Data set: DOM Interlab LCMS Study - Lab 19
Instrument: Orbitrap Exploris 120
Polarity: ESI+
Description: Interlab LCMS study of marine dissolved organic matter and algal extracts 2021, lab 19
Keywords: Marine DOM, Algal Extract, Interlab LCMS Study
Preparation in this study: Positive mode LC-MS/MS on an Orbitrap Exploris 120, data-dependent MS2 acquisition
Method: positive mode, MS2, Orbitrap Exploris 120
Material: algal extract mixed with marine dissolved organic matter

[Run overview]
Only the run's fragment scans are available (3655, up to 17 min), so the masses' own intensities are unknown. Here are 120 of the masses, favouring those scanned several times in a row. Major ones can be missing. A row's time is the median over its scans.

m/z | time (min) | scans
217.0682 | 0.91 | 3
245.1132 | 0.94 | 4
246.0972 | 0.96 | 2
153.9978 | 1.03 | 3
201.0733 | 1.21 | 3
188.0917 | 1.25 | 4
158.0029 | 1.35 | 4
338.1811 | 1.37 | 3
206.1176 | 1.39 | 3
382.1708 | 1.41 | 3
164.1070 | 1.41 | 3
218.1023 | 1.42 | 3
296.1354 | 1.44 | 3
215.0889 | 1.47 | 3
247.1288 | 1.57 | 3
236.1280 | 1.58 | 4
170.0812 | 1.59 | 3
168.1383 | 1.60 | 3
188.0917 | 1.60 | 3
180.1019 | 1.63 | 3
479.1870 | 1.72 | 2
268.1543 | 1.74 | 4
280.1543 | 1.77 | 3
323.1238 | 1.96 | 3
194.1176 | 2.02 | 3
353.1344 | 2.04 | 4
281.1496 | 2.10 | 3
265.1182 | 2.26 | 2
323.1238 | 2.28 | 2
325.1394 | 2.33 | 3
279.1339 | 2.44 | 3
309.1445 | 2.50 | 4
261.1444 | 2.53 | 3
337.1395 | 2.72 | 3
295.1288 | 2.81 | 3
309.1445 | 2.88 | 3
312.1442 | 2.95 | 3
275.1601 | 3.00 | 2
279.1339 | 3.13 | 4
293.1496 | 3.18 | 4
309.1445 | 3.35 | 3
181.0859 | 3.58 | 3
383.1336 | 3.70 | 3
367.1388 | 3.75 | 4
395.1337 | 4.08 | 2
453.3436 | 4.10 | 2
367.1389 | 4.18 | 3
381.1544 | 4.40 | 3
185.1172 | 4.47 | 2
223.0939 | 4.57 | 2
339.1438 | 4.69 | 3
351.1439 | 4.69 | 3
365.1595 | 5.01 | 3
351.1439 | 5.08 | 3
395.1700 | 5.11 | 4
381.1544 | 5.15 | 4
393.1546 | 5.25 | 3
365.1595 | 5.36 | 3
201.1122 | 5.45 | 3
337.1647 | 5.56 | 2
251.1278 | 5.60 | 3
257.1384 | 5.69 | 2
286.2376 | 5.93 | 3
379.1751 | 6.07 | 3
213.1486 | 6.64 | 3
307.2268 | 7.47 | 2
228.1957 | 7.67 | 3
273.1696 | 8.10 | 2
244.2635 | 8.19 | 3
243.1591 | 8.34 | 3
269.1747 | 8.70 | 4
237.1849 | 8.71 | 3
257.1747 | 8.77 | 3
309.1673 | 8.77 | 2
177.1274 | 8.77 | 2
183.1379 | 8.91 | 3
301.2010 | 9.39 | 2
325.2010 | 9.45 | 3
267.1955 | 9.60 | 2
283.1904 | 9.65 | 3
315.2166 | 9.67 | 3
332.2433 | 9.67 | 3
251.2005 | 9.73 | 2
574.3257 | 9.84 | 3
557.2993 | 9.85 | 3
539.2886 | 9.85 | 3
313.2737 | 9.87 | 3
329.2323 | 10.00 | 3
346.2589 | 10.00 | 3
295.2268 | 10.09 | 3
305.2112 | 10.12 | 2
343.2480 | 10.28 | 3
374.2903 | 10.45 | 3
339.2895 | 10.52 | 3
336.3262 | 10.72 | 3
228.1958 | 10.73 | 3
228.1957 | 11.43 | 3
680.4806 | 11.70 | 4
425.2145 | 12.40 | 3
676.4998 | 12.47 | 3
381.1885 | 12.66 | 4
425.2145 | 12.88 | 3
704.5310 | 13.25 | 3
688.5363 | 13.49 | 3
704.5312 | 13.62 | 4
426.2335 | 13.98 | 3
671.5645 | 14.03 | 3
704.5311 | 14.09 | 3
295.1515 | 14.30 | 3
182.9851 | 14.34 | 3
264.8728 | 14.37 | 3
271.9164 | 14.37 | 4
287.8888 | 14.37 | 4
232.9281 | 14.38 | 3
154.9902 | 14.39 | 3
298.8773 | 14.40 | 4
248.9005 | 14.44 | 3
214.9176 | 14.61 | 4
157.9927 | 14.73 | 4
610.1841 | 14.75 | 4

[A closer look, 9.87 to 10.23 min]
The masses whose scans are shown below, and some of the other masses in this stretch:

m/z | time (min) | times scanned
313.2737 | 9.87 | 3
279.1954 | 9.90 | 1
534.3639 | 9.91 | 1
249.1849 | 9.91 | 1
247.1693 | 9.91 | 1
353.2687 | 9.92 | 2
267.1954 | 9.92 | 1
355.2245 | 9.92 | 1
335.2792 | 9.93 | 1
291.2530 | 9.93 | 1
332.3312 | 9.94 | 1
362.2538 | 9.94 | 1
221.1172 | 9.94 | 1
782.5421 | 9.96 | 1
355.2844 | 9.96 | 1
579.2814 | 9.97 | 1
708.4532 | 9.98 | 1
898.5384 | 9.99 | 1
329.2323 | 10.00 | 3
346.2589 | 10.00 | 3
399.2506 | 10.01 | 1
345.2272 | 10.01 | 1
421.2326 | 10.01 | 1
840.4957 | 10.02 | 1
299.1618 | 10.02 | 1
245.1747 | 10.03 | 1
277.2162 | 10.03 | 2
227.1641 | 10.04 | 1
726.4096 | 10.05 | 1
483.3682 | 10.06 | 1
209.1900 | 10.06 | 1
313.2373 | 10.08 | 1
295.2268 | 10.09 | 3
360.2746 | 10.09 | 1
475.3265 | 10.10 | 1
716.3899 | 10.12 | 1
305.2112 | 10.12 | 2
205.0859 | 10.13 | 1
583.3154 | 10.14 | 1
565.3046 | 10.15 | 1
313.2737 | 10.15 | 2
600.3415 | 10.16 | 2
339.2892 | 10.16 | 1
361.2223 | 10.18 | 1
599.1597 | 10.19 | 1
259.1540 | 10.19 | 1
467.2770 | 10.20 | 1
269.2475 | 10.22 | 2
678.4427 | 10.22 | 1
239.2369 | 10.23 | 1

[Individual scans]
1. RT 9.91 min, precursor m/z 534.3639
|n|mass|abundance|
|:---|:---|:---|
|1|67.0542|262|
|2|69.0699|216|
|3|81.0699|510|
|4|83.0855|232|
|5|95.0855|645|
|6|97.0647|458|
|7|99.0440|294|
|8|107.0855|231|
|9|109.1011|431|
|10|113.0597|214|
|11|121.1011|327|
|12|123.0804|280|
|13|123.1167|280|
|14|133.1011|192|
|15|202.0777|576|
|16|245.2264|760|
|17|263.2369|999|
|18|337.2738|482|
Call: Tentative formulas, best first: C27H52NO9+ 0.80. Under C27H52NO9+: peaks explained: 337.2738 C21H37O3+, 263.2369 C18H31O+, 245.2264 C18H29+, 133.1011 C10H13+, 123.1167 C9H15+, 113.0597 C6H9O2+, 109.1011 C8H13+, 107.0855 C8H11+, 99.0440 C5H7O2+, 97.0647 C6H9O+, 95.0855 C7H11+, 83.0855 C6H11+, 81.0699 C6H9+, 69.0699 C5H9+, 67.0542 C5H7+. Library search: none.

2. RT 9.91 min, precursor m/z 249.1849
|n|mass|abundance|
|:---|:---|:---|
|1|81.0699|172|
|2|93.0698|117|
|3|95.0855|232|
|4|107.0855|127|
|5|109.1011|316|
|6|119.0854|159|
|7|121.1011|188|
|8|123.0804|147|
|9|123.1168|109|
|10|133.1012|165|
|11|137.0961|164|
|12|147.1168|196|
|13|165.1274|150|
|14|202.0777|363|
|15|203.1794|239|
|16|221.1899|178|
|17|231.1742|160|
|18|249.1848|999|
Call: The ion is C16H25O2+. Confidence 1.00.
Annotated peaks: 81.0699 C6H9+ (C10H16O2 lost) | 93.0698 C7H9+ (C9H16O2 lost) | 95.0855 C7H11+ (C9H14O2 lost) | 107.0855 C8H11+ (C8H14O2 lost) | 109.1011 C8H13+ (C8H12O2 lost) | 119.0854 C9H11+ (C7H14O2 lost) | 123.1168 C9H15+ (C7H10O2 lost) | 133.1012 C10H13+ (C6H12O2 lost) | 147.1168 C11H15+ (C5H10O2 lost) | 165.1274 C11H17O+ (C5H8O lost) | 203.1794 C15H23+ (CH2O2 lost) | 221.1899 C15H25O+ (CO lost) | 231.1742 C16H23O+ (H2O lost) | 249.1848 C16H25O2+ precursor

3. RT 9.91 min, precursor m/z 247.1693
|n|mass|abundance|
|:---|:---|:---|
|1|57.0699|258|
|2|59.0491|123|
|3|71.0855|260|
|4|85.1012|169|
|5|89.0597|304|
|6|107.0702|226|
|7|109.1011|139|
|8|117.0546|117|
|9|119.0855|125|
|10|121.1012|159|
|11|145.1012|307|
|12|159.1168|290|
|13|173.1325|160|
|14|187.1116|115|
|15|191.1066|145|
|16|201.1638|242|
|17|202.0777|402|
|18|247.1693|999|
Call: The ion is C16H23O2+. Confidence 1.00.
Annotated peaks: 57.0699 C4H9+ (C12H14O2 lost) | 59.0491 C3H7O+ (C13H16O lost) | 71.0855 C5H11+ (C11H12O2 lost) | 85.1012 C6H13+ (C10H10O2 lost) | 109.1011 C8H13+ (C8H10O2 lost) | 119.0855 C9H11+ (C7H12O2 lost) | 145.1012 C11H13+ (C5H10O2 lost) | 159.1168 C12H15+ (C4H8O2 lost) | 173.1325 C13H17+ (C3H6O2 lost) | 187.1116 C13H15O+ (C3H8O lost) | 191.1066 C12H15O2+ (C4H8 lost) | 201.1638 C15H21+ (CH2O2 lost) | 247.1693 C16H23O2+ precursor

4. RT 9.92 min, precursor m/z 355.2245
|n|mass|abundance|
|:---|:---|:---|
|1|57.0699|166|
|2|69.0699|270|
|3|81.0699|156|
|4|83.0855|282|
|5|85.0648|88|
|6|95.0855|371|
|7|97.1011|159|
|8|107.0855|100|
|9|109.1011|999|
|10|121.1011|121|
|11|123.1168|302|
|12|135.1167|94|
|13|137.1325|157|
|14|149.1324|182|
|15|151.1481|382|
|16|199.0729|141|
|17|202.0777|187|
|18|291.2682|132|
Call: Likely formula C16H35O6P ([M+H]+, ion C16H36O6P+). Confidence 0.75.
Possible structures for C16H35O6P [M+H]+ (probability): CCCCOCCOP(=O)(OCCCC)OCCOCCCC (in silico) 0.21 | not listed 0.79
Annotated peaks: 57.0699 C4H9+ | 69.0699 C5H9+ | 81.0699 C6H9+ | 83.0855 C6H11+ | 85.0648 C5H9O+ | 95.0855 C7H11+ | 97.1011 C7H13+ | 107.0855 C8H11+ | 109.1011 C8H13+ | 123.1168 C9H15+ | 135.1167 C10H15+ | 137.1325 C10H17+ | 149.1324 C11H17+ | 151.1481 C11H19+ | 199.0729 C6H16O5P+ (C10H20O lost)

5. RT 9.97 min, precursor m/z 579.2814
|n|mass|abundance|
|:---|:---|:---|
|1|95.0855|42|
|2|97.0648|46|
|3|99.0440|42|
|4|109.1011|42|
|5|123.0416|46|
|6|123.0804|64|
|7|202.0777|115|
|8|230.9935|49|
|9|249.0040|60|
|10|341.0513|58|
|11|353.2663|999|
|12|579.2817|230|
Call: Probably SQMG 16:0, C25H48O11S, as [M+Na]+. Confidence 0.76.
Annotated peaks: 95.0855 C7H11+ | 97.0648 C6H9O+ | 99.0440 C5H7O2+ | 109.1011 C8H13+ | 123.0416 C5H8NaO2+ | 230.9935 C6H8NaO6S+ | 249.0040 C6H10NaO7S+ | 341.0513 C9H18NaO10S+ | 353.2663 C19H38NaO4+ | 579.2817 C25H48NaO11S+ precursor

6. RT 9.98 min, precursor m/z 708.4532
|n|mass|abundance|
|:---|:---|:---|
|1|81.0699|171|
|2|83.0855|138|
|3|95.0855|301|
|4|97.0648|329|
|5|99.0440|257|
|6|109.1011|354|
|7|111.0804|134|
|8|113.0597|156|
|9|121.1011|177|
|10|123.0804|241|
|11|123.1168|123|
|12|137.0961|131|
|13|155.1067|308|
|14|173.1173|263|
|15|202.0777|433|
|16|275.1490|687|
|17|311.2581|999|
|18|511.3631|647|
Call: Likely formula C35H62O13 ([M+NH4]+, ion C35H66NO13+). Confidence 0.77.
Annotated peaks: 81.0699 C6H9+ | 83.0855 C6H11+ | 95.0855 C7H11+ | 97.0648 C6H9O+ | 99.0440 C5H7O2+ | 109.1011 C8H13+ | 111.0804 C7H11O+ | 113.0597 C6H9O2+ | 123.1168 C9H15+ | 155.1067 C9H15O2+ | 173.1173 C9H17O3+ | 275.1490 C13H23O6+ | 311.2581 C19H35O3+ | 511.3631 C29H51O7+ (C6H15NO6 lost)

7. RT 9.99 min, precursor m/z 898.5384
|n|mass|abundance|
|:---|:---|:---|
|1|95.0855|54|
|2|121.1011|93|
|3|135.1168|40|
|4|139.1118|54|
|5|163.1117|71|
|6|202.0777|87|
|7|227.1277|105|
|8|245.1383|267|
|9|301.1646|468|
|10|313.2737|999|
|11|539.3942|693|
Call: Likely formula C43H76O18 ([M+NH4]+, ion C43H80NO18+). Confidence 0.79.
Annotated peaks: 95.0855 C7H11+ | 135.1168 C10H15+ | 139.1118 C9H15O+ | 163.1117 C11H15O+ | 227.1277 C12H19O4+ | 245.1383 C12H21O5+ | 301.1646 C15H25O6+ | 313.2737 C19H37O3+ | 539.3942 C31H55O7+

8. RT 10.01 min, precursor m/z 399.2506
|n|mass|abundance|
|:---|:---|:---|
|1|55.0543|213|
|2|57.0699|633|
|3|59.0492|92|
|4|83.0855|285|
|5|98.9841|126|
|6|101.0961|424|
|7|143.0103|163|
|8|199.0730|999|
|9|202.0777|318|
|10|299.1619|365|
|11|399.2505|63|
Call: C18H39O7P, seen as [M+H]+; assigned to Tri(butoxyethyl)phosphate, CCCCOCCOP(=O)(OCCOCCCC)OCCOCCCC. Confidence 0.97.
Possible structures for C18H39O7P [M+H]+ (probability): Tri(butoxyethyl)phosphate, CCCCOCCOP(=O)(OCCOCCCC)OCCOCCCC 0.97 | not listed 0.03
Annotated peaks: 55.0543 C4H7+ | 57.0699 C4H9+ (*CCCC) | 59.0492 C3H7O+ | 83.0855 C6H11+ | 98.9841 H4O4P+ | 101.0961 C6H13O+ (*CCOCCCC) | 143.0103 C2H8O5P+ | 199.0730 C6H16O5P+ | 299.1619 C12H28O6P+ (*OP(=O)(OCCOCCCC)OCCOCCCC) | 399.2505 C18H40O7P+ precursor

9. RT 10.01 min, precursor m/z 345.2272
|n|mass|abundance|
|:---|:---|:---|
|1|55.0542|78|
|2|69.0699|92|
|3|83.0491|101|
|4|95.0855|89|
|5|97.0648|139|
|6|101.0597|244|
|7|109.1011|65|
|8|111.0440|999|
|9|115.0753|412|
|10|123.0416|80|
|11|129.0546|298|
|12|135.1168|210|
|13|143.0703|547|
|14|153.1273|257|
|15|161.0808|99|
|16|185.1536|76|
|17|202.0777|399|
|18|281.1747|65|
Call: Likely formula C18H32O6 ([M+H]+, ion C18H33O6+). Confidence 0.97. Class: Fatty Acyls.
Annotated peaks: 55.0542 C4H7+ | 69.0699 C5H9+ | 83.0491 C5H7O+ | 95.0855 C7H11+ | 97.0648 C6H9O+ | 101.0597 C5H9O2+ | 109.1011 C8H13+ | 111.0440 C6H7O2+ | 115.0753 C6H11O2+ | 129.0546 C6H9O3+ | 135.1168 C10H15+ | 143.0703 C7H11O3+ | 153.1273 C10H17O+ (C8H16O5 lost) | 161.0808 C7H13O4+ (C11H20O2 lost) | 185.1536 C11H21O2+ (C7H12O4 lost) | 281.1747 C16H25O4+

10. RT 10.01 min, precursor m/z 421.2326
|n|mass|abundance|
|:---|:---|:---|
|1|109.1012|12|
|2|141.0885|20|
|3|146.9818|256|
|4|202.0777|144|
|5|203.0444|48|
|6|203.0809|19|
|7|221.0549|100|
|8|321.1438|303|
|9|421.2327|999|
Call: Elutes with scan 8, and the two masses fit one molecule, C18H39O7P, as [M+H]+ there and [M+Na]+ here. So this ion is probably C18H39NaO7P+.
Possible structures for C18H39O7P [M+Na]+ (probability): Tri(butoxyethyl)phosphate, CCCCOCCOP(=O)(OCCOCCCC)OCCOCCCC 0.12 | tris[2-(2-methylpropoxy)ethyl] phosphate, CC(C)COCCOP(=O)(OCCOCC(C)C)OCCOCC(C)C 0.06 | not listed 0.82
Annotated peaks: 109.1012 C8H13+ | 141.0885 C6H14NaO2+ | 146.9818 C2H5NaO4P+ | 203.0444 C6H13NaO4P+ | 221.0549 C6H15NaO5P+ | 321.1438 C12H27NaO6P+ (C6H12O lost) | 421.2327 C18H39NaO7P+ precursor

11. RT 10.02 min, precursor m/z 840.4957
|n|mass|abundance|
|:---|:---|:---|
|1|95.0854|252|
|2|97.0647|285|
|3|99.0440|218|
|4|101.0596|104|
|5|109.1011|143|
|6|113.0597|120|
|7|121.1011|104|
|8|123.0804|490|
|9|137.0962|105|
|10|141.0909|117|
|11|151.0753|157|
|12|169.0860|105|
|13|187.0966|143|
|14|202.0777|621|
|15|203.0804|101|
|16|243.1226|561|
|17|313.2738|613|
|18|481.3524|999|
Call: By mass alone: 169.0860 C9H13O3+, 151.0753 C9H11O2+, 141.0909 C8H13O2+, 113.0597 C6H9O2+, 109.1011 C8H13+, 101.0596 C5H9O2+, 99.0440 C5H7O2+, 97.0647 C6H9O+, 95.0854 C7H11+. Formula: undetermined. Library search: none.

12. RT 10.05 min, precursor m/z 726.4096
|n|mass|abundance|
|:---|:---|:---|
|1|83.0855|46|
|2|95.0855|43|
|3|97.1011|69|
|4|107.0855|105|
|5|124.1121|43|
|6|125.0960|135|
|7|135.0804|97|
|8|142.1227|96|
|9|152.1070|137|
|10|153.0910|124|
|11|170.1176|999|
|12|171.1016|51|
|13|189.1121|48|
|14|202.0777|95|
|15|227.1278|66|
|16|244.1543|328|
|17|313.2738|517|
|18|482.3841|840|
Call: Tentative formulas, best first: C34H64NO13S+ 0.63. Under C34H64NO13S+: assigned ions: 482.3841 C28H52NO5+, 313.2738 C19H37O3+, 244.1543 C12H22NO4+, 227.1278 C12H19O4+, 189.1121 C9H17O4+, 171.1016 C9H15O3+, 170.1176 C9H16NO2+, 153.0910 C9H13O2+, 152.1070 C9H14NO+, 135.0804 C9H11O+, 125.0960 C8H13O+, 107.0855 C8H11+, 97.1011 C7H13+, 95.0855 C7H11+, 83.0855 C6H11+. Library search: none.

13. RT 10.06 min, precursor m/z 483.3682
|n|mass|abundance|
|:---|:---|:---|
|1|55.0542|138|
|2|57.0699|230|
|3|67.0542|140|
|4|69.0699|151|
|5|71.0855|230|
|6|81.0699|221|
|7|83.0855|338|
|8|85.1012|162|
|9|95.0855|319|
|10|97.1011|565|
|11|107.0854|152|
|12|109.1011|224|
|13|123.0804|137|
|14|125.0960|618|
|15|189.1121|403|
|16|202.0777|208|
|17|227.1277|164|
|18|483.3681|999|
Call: Tentative formulas, best first: C28H51O6+ 0.89. If right, neutral C28H50O6, [M+H]+. Under C28H51O6+: fragment formulas: 227.1277 C12H19O4+, 189.1121 C9H17O4+, 125.0960 C8H13O+, 109.1011 C8H13+, 107.0854 C8H11+, 97.1011 C7H13+, 95.0855 C7H11+, 85.1012 C6H13+, 83.0855 C6H11+, 81.0699 C6H9+, 71.0855 C5H11+, 69.0699 C5H9+, 67.0542 C5H7+, 57.0699 C4H9+, 55.0542 C4H7+. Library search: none.

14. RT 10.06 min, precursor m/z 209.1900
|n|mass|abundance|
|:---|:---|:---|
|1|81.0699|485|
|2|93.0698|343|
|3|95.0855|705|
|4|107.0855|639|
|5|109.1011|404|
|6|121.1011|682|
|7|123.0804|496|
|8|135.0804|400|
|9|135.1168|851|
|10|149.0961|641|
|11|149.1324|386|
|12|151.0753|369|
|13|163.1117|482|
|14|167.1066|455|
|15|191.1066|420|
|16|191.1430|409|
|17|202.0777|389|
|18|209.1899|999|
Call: The ion is C14H25O+. Confidence 0.99.
Annotated peaks: 81.0699 C6H9+ (C8H16O lost) | 93.0698 C7H9+ (C7H16O lost) | 95.0855 C7H11+ (C7H14O lost) | 107.0855 C8H11+ (C6H14O lost) | 109.1011 C8H13+ (C6H12O lost) | 135.1168 C10H15+ (C4H10O lost) | 149.1324 C11H17+ (C3H8O lost) | 209.1899 C14H25O+ precursor

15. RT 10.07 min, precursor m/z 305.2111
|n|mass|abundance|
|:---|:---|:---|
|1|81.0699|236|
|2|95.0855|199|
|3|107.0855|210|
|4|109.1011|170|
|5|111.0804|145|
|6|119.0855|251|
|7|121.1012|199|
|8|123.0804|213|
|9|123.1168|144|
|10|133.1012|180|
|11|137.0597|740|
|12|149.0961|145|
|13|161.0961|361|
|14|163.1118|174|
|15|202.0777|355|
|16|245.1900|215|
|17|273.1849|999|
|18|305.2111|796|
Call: The ion is C19H29O3+. Confidence 1.00.
Annotated peaks: 81.0699 C6H9+ | 95.0855 C7H11+ | 107.0855 C8H11+ (C11H18O3 lost) | 109.1011 C8H13+ (C11H16O3 lost) | 111.0804 C7H11O+ (C12H18O2 lost) | 119.0855 C9H11+ (C10H18O3 lost) | 123.1168 C9H15+ (C10H14O3 lost) | 133.1012 C10H13+ (C9H16O3 lost) | 137.0597 C8H9O2+ (C11H20O lost) | 149.0961 C10H13O+ (C9H16O2 lost) | 161.0961 C11H13O+ (C8H16O2 lost) | 163.1118 C11H15O+ (C8H14O2 lost) | 245.1900 C17H25O+ (C2H4O2 lost) | 273.1849 C18H25O2+ (CH4O lost) | 305.2111 C19H29O3+ precursor

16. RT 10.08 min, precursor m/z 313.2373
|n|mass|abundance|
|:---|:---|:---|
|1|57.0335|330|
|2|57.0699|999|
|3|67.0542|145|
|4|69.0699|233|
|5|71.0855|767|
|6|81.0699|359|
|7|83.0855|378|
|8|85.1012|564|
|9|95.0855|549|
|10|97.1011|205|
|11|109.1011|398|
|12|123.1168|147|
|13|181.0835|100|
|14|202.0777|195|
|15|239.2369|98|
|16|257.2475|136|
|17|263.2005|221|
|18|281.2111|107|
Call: The ion is C18H33O4+. Confidence 0.95.
Annotated peaks: 57.0335 C3H5O+ | 57.0699 C4H9+ | 67.0542 C5H7+ | 69.0699 C5H9+ | 71.0855 C5H11+ | 81.0699 C6H9+ | 83.0855 C6H11+ | 85.1012 C6H13+ | 95.0855 C7H11+ | 97.1011 C7H13+ | 109.1011 C8H13+ | 123.1168 C9H15+ (C9H18O4 lost) | 239.2369 C16H31O+ (C2H2O3 lost) | 257.2475 C16H33O2+ (C2O2 lost) | 263.2005 C17H27O2+ | 281.2111 C17H29O3+ (CH4O lost)

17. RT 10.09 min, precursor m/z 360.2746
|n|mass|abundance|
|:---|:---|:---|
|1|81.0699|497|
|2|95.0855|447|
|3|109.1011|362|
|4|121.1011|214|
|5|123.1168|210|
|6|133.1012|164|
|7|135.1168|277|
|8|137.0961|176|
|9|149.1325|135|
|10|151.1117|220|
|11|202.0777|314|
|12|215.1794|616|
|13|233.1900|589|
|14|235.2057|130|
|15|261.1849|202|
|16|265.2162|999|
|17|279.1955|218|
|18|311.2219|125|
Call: Likely formula C19H34O5 ([M+NH4]+, ion C19H38NO5+). Confidence 0.98.
Annotated peaks: 81.0699 C6H9+ | 95.0855 C7H11+ | 109.1011 C8H13+ | 123.1168 C9H15+ | 133.1012 C10H13+ | 135.1168 C10H15+ | 149.1325 C11H17+ | 151.1117 C10H15O+ | 215.1794 C16H23+ | 233.1900 C16H25O+ | 235.2057 C16H27O+ | 261.1849 C17H25O2+ | 265.2162 C17H29O2+ | 279.1955 C17H27O3+ | 311.2219 C18H31O4+

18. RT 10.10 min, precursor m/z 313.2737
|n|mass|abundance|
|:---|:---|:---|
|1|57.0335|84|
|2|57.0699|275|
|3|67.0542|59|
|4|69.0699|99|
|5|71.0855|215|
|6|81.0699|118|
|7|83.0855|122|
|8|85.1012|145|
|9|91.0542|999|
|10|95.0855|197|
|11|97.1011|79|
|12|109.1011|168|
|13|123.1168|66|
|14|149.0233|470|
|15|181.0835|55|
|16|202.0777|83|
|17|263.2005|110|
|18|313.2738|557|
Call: The ion is C19H37O3+. Confidence 1.00.
Annotated peaks: 57.0335 C3H5O+ | 57.0699 C4H9+ | 67.0542 C5H7+ | 69.0699 C5H9+ | 71.0855 C5H11+ | 81.0699 C6H9+ | 83.0855 C6H11+ | 85.1012 C6H13+ | 91.0542 C7H7+ | 95.0855 C7H11+ | 97.1011 C7H13+ | 109.1011 C8H13+ | 123.1168 C9H15+ (C10H22O3 lost) | 313.2738 C19H37O3+ precursor

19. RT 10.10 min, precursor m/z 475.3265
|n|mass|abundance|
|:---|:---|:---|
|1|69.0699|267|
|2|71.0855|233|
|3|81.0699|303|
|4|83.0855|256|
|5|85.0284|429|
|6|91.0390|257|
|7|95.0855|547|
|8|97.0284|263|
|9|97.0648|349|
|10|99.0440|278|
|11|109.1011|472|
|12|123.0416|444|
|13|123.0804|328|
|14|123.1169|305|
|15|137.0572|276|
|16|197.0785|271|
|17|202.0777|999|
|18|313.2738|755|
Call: Neutral losses: C6H10O5 to 313.2738. By mass alone: 123.1169 C9H15+, 109.1011 C8H13+, 99.0440 C5H7O2+, 97.0648 C6H9O+, 97.0284 C5H5O2+, 95.0855 C7H11+, 91.0390 C3H7O3+, 85.0284 C4H5O2+, 83.0855 C6H11+, 81.0699 C6H9+, 71.0855 C5H11+, 69.0699 C5H9+. Formula: undetermined. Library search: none.

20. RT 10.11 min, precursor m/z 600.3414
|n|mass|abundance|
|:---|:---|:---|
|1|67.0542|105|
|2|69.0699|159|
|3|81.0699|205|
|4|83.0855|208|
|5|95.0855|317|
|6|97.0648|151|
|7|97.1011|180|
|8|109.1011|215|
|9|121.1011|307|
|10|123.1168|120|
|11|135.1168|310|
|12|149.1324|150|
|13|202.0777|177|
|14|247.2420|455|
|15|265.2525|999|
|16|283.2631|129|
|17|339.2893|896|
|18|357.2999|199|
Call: A weak lead: SQMG 18:1, C27H50O11S, [M+NH4]+. Confidence 0.57.
Annotated peaks: 67.0542 C5H7+ | 69.0699 C5H9+ | 81.0699 C6H9+ | 83.0855 C6H11+ | 95.0855 C7H11+ | 97.0648 C6H9O+ | 97.1011 C7H13+ | 109.1011 C8H13+ | 123.1168 C9H15+ | 135.1168 C10H15+ | 149.1324 C11H17+ | 247.2420 C18H31+ | 265.2525 C18H33O+ | 283.2631 C18H35O2+ | 339.2893 C21H39O3+ | 357.2999 C21H41O4+

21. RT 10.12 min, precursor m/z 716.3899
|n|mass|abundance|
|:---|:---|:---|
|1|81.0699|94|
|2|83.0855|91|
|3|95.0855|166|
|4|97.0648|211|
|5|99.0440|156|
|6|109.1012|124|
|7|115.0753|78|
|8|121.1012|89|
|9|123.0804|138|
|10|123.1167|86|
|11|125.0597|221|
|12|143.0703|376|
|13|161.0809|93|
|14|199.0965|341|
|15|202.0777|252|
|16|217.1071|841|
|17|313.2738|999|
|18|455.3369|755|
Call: By mass alone: 161.0809 C7H13O4+, 143.0703 C7H11O3+, 125.0597 C7H9O2+, 123.1167 C9H15+, 115.0753 C6H11O2+, 109.1012 C8H13+, 99.0440 C5H7O2+, 97.0648 C6H9O+, 95.0855 C7H11+, 83.0855 C6H11+, 81.0699 C6H9+. Tentative formulas, best first: C32H64NO12P2+ 0.35; C37H60NNaO9P+ 0.11. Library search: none.

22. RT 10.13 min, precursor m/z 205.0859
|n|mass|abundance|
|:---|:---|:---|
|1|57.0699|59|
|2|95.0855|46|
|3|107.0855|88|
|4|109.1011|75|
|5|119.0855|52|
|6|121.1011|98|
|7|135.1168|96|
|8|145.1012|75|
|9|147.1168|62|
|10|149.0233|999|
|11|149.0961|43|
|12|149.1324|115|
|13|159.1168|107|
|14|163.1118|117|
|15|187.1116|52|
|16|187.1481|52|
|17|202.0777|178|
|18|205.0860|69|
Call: Best ion formula, uncertain: C12H13O3+. Confidence 0.87.
Annotated peaks: 57.0699 C4H9+ (C8H4O3 lost) | 107.0855 C8H11+ (C4H2O3 lost) | 119.0855 C9H11+ (C3H2O3 lost) | 149.0233 C8H5O3+ (C4H8 lost) | 149.0961 C10H13O+ (C2O2 lost)

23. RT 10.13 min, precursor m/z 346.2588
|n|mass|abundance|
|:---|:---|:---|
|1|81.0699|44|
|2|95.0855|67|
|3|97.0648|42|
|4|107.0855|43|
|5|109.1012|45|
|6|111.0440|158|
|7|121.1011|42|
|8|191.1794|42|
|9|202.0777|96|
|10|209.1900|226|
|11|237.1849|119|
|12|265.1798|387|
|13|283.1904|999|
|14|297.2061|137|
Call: Likely formula C18H32O5 ([M+NH4]+, ion C18H36NO5+). Confidence 0.98.
Annotated peaks: 81.0699 C6H9+ | 95.0855 C7H11+ | 97.0648 C6H9O+ | 107.0855 C8H11+ | 109.1012 C8H13+ | 111.0440 C6H7O2+ | 209.1900 C14H25O+ (C4H11NO4 lost) | 237.1849 C15H25O2+ | 265.1798 C16H25O3+ | 283.1904 C16H27O4+ | 297.2061 C17H29O4+

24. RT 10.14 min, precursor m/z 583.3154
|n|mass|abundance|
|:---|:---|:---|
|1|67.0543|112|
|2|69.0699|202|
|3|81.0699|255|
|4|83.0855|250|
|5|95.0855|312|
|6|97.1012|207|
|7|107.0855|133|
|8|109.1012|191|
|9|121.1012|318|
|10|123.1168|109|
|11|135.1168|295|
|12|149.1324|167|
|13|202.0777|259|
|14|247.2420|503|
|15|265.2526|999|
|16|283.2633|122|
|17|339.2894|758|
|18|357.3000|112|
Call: Elutes with scan 20, and the two masses fit one molecule, C27H50O11S, as [M+NH4]+ there and [M+H]+ here. A weak lead: SQMG 18:1, C27H50O11S, [M+H]+. Confidence 0.56.
Annotated peaks: 67.0543 C5H7+ | 69.0699 C5H9+ | 81.0699 C6H9+ | 83.0855 C6H11+ | 95.0855 C7H11+ | 97.1012 C7H13+ | 107.0855 C8H11+ | 109.1012 C8H13+ | 123.1168 C9H15+ | 135.1168 C10H15+ | 149.1324 C11H17+ | 247.2420 C18H31+ | 265.2526 C18H33O+ | 283.2633 C18H35O2+ | 339.2894 C21H39O3+ | 357.3000 C21H41O4+

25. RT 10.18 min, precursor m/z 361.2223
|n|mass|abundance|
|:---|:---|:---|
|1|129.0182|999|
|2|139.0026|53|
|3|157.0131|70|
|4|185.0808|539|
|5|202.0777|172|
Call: [M+H]+ of C18H32O7; a weak lead is Tributyl citrate, CCCCOC(=O)CC(O)(CC(=O)OCCCC)C(=O)OCCCC or something close to it. Confidence 0.67.
Possible structures for C18H32O7 [M+H]+ (probability): Tributyl citrate, CCCCOC(=O)CC(O)(CC(=O)OCCCC)C(=O)OCCCC 0.13 | not listed 0.87
Annotated peaks: 129.0182 C5H5O4+ | 157.0131 C6H5O5+ | 185.0808 C9H13O4+ (C9H20O3 lost)

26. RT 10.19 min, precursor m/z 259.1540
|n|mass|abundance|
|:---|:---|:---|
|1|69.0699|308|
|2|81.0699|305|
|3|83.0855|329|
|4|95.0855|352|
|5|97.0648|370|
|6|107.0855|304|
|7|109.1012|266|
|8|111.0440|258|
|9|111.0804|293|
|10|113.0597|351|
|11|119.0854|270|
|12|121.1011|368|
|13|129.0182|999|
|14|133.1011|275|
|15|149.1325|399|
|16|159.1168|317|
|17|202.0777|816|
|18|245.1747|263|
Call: Likely formula C13H22O5 ([M+H]+, ion C13H23O5+). Confidence 0.88.
Annotated peaks: 69.0699 C5H9+ (C8H14O5 lost) | 81.0699 C6H9+ (C7H14O5 lost) | 83.0855 C6H11+ (C7H12O5 lost) | 95.0855 C7H11+ (C6H12O5 lost) | 97.0648 C6H9O+ (C7H14O4 lost) | 107.0855 C8H11+ (C5H12O5 lost) | 109.1012 C8H13+ (C5H10O5 lost) | 111.0440 C6H7O2+ (C7H16O3 lost) | 111.0804 C7H11O+ (C6H12O4 lost) | 113.0597 C6H9O2+ (C7H14O3 lost) | 119.0854 C9H11+ | 129.0182 C5H5O4+ (C8H18O lost) | 133.1011 C10H13+ | 149.1325 C11H17+ (C2H6O5 lost) | 159.1168 C12H15+

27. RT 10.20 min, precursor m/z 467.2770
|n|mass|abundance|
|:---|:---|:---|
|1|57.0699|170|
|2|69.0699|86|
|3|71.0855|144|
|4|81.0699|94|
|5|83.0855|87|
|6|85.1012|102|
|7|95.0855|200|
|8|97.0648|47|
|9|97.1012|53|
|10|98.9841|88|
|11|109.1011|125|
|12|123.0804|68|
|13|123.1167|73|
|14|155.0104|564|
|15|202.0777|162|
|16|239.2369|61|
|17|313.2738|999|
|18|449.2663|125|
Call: Best ion formula, uncertain: C22H44O8P+. Confidence 0.68.
Annotated peaks: 57.0699 C4H9+ | 69.0699 C5H9+ | 71.0855 C5H11+ | 81.0699 C6H9+ | 83.0855 C6H11+ | 85.1012 C6H13+ | 95.0855 C7H11+ | 97.0648 C6H9O+ | 97.1012 C7H13+ | 98.9841 H4O4P+ | 109.1011 C8H13+ | 123.1167 C9H15+ | 155.0104 C3H8O5P+ | 239.2369 C16H31O+ | 313.2738 C19H37O3+ (C3H7O5P lost) | 449.2663 C22H42O7P+ (H2O lost)

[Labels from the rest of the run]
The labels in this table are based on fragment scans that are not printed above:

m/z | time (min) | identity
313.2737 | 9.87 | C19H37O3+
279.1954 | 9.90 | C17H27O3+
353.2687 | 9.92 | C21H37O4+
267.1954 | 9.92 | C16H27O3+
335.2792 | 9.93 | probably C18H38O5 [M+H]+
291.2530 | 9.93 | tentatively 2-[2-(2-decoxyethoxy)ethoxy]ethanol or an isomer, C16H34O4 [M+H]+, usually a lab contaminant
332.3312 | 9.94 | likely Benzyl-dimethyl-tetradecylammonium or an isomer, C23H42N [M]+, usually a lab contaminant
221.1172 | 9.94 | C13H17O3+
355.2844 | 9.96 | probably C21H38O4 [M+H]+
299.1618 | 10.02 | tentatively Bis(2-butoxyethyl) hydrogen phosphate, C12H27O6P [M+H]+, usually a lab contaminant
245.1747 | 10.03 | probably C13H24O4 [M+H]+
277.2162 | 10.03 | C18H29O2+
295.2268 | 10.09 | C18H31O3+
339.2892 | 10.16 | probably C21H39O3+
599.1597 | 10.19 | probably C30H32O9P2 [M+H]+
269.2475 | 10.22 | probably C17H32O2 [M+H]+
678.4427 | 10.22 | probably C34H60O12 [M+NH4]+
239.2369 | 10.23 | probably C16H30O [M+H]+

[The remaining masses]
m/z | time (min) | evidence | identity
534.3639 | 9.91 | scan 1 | unknown
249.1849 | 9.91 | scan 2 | C16H25O2+
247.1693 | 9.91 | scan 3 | C16H23O2+
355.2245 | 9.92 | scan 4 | probably C16H35O6P [M+H]+
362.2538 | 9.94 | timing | probably [M+NH4]+ of the molecule that gives 345.2272 (C18H32O6)
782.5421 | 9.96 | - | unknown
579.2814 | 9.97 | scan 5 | likely SQMG 16:0, C25H48O11S [M+Na]+
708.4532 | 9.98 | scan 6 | probably C35H62O13 [M+NH4]+
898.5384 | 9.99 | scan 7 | probably C43H76O18 [M+NH4]+
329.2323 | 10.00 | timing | probably [M+H]+ of the molecule that gives 346.2589 (C18H32O5)
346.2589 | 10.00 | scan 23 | probably C18H32O5 [M+NH4]+
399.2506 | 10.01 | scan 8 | Tri(butoxyethyl)phosphate, C18H39O7P [M+H]+, usually a lab contaminant
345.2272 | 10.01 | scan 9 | probably C18H32O6 [M+H]+
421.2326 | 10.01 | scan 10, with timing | probably [M+Na]+ of the molecule that gives 399.2506 (Tri(butoxyethyl)phosphate), usually a lab contaminant
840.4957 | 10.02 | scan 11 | unknown
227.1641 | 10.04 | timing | probably [M+H-H2O]+ of the molecule that gives 245.1747 (C13H24O4)
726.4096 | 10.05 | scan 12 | unknown
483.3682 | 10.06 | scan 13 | unknown
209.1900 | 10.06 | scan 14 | C14H25O+
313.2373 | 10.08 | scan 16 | C18H33O4+
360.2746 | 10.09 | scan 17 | probably C19H34O5 [M+NH4]+
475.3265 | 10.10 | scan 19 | unknown
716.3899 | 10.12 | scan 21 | unknown
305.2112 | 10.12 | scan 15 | C19H29O3+
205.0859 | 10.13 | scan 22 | tentatively C12H13O3+
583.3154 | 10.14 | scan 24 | tentatively SQMG 18:1, C27H50O11S [M+H]+
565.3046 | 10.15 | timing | probably [M+H-H2O]+ of the molecule that gives 583.3154 (tentatively SQMG 18:1)
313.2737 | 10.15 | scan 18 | C19H37O3+
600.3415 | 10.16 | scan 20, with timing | probably [M+NH4]+ of the molecule that gives 583.3154 (tentatively SQMG 18:1)
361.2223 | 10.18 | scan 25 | tentatively Tributyl citrate or an isomer, C18H32O7 [M+H]+, usually a lab contaminant
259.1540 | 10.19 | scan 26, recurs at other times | probably C13H22O5 [M+H]+ (perhaps background, or a peak's tail)
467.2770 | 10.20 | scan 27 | tentatively C22H44O8P+

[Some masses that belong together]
- At 10.00 min, 2 masses probably come from one molecule, C18H32O5: 346.2589 [M+NH4]+ and 329.2323 [M+H]+.
- At 10.01 min, 2 masses probably come from one molecule, Tri(butoxyethyl)phosphate (C18H39O7P), usually a lab contaminant: 399.2506 [M+H]+ and 421.2326 [M+Na]+.
- At 10.01 min, 2 masses probably come from one molecule, C18H32O6: 345.2272 [M+H]+ and 362.2538 [M+NH4]+.
- At 10.03 min, 2 masses probably come from one molecule, C13H24O4: 245.1747 [M+H]+ and 227.1641 [M+H-H2O]+.
- At 10.14 min, 3 masses probably come from one molecule, tentatively SQMG 18:1 (C27H50O11S): 583.3154 [M+H]+, 600.3415 [M+NH4]+ and 565.3046 [M+H-H2O]+.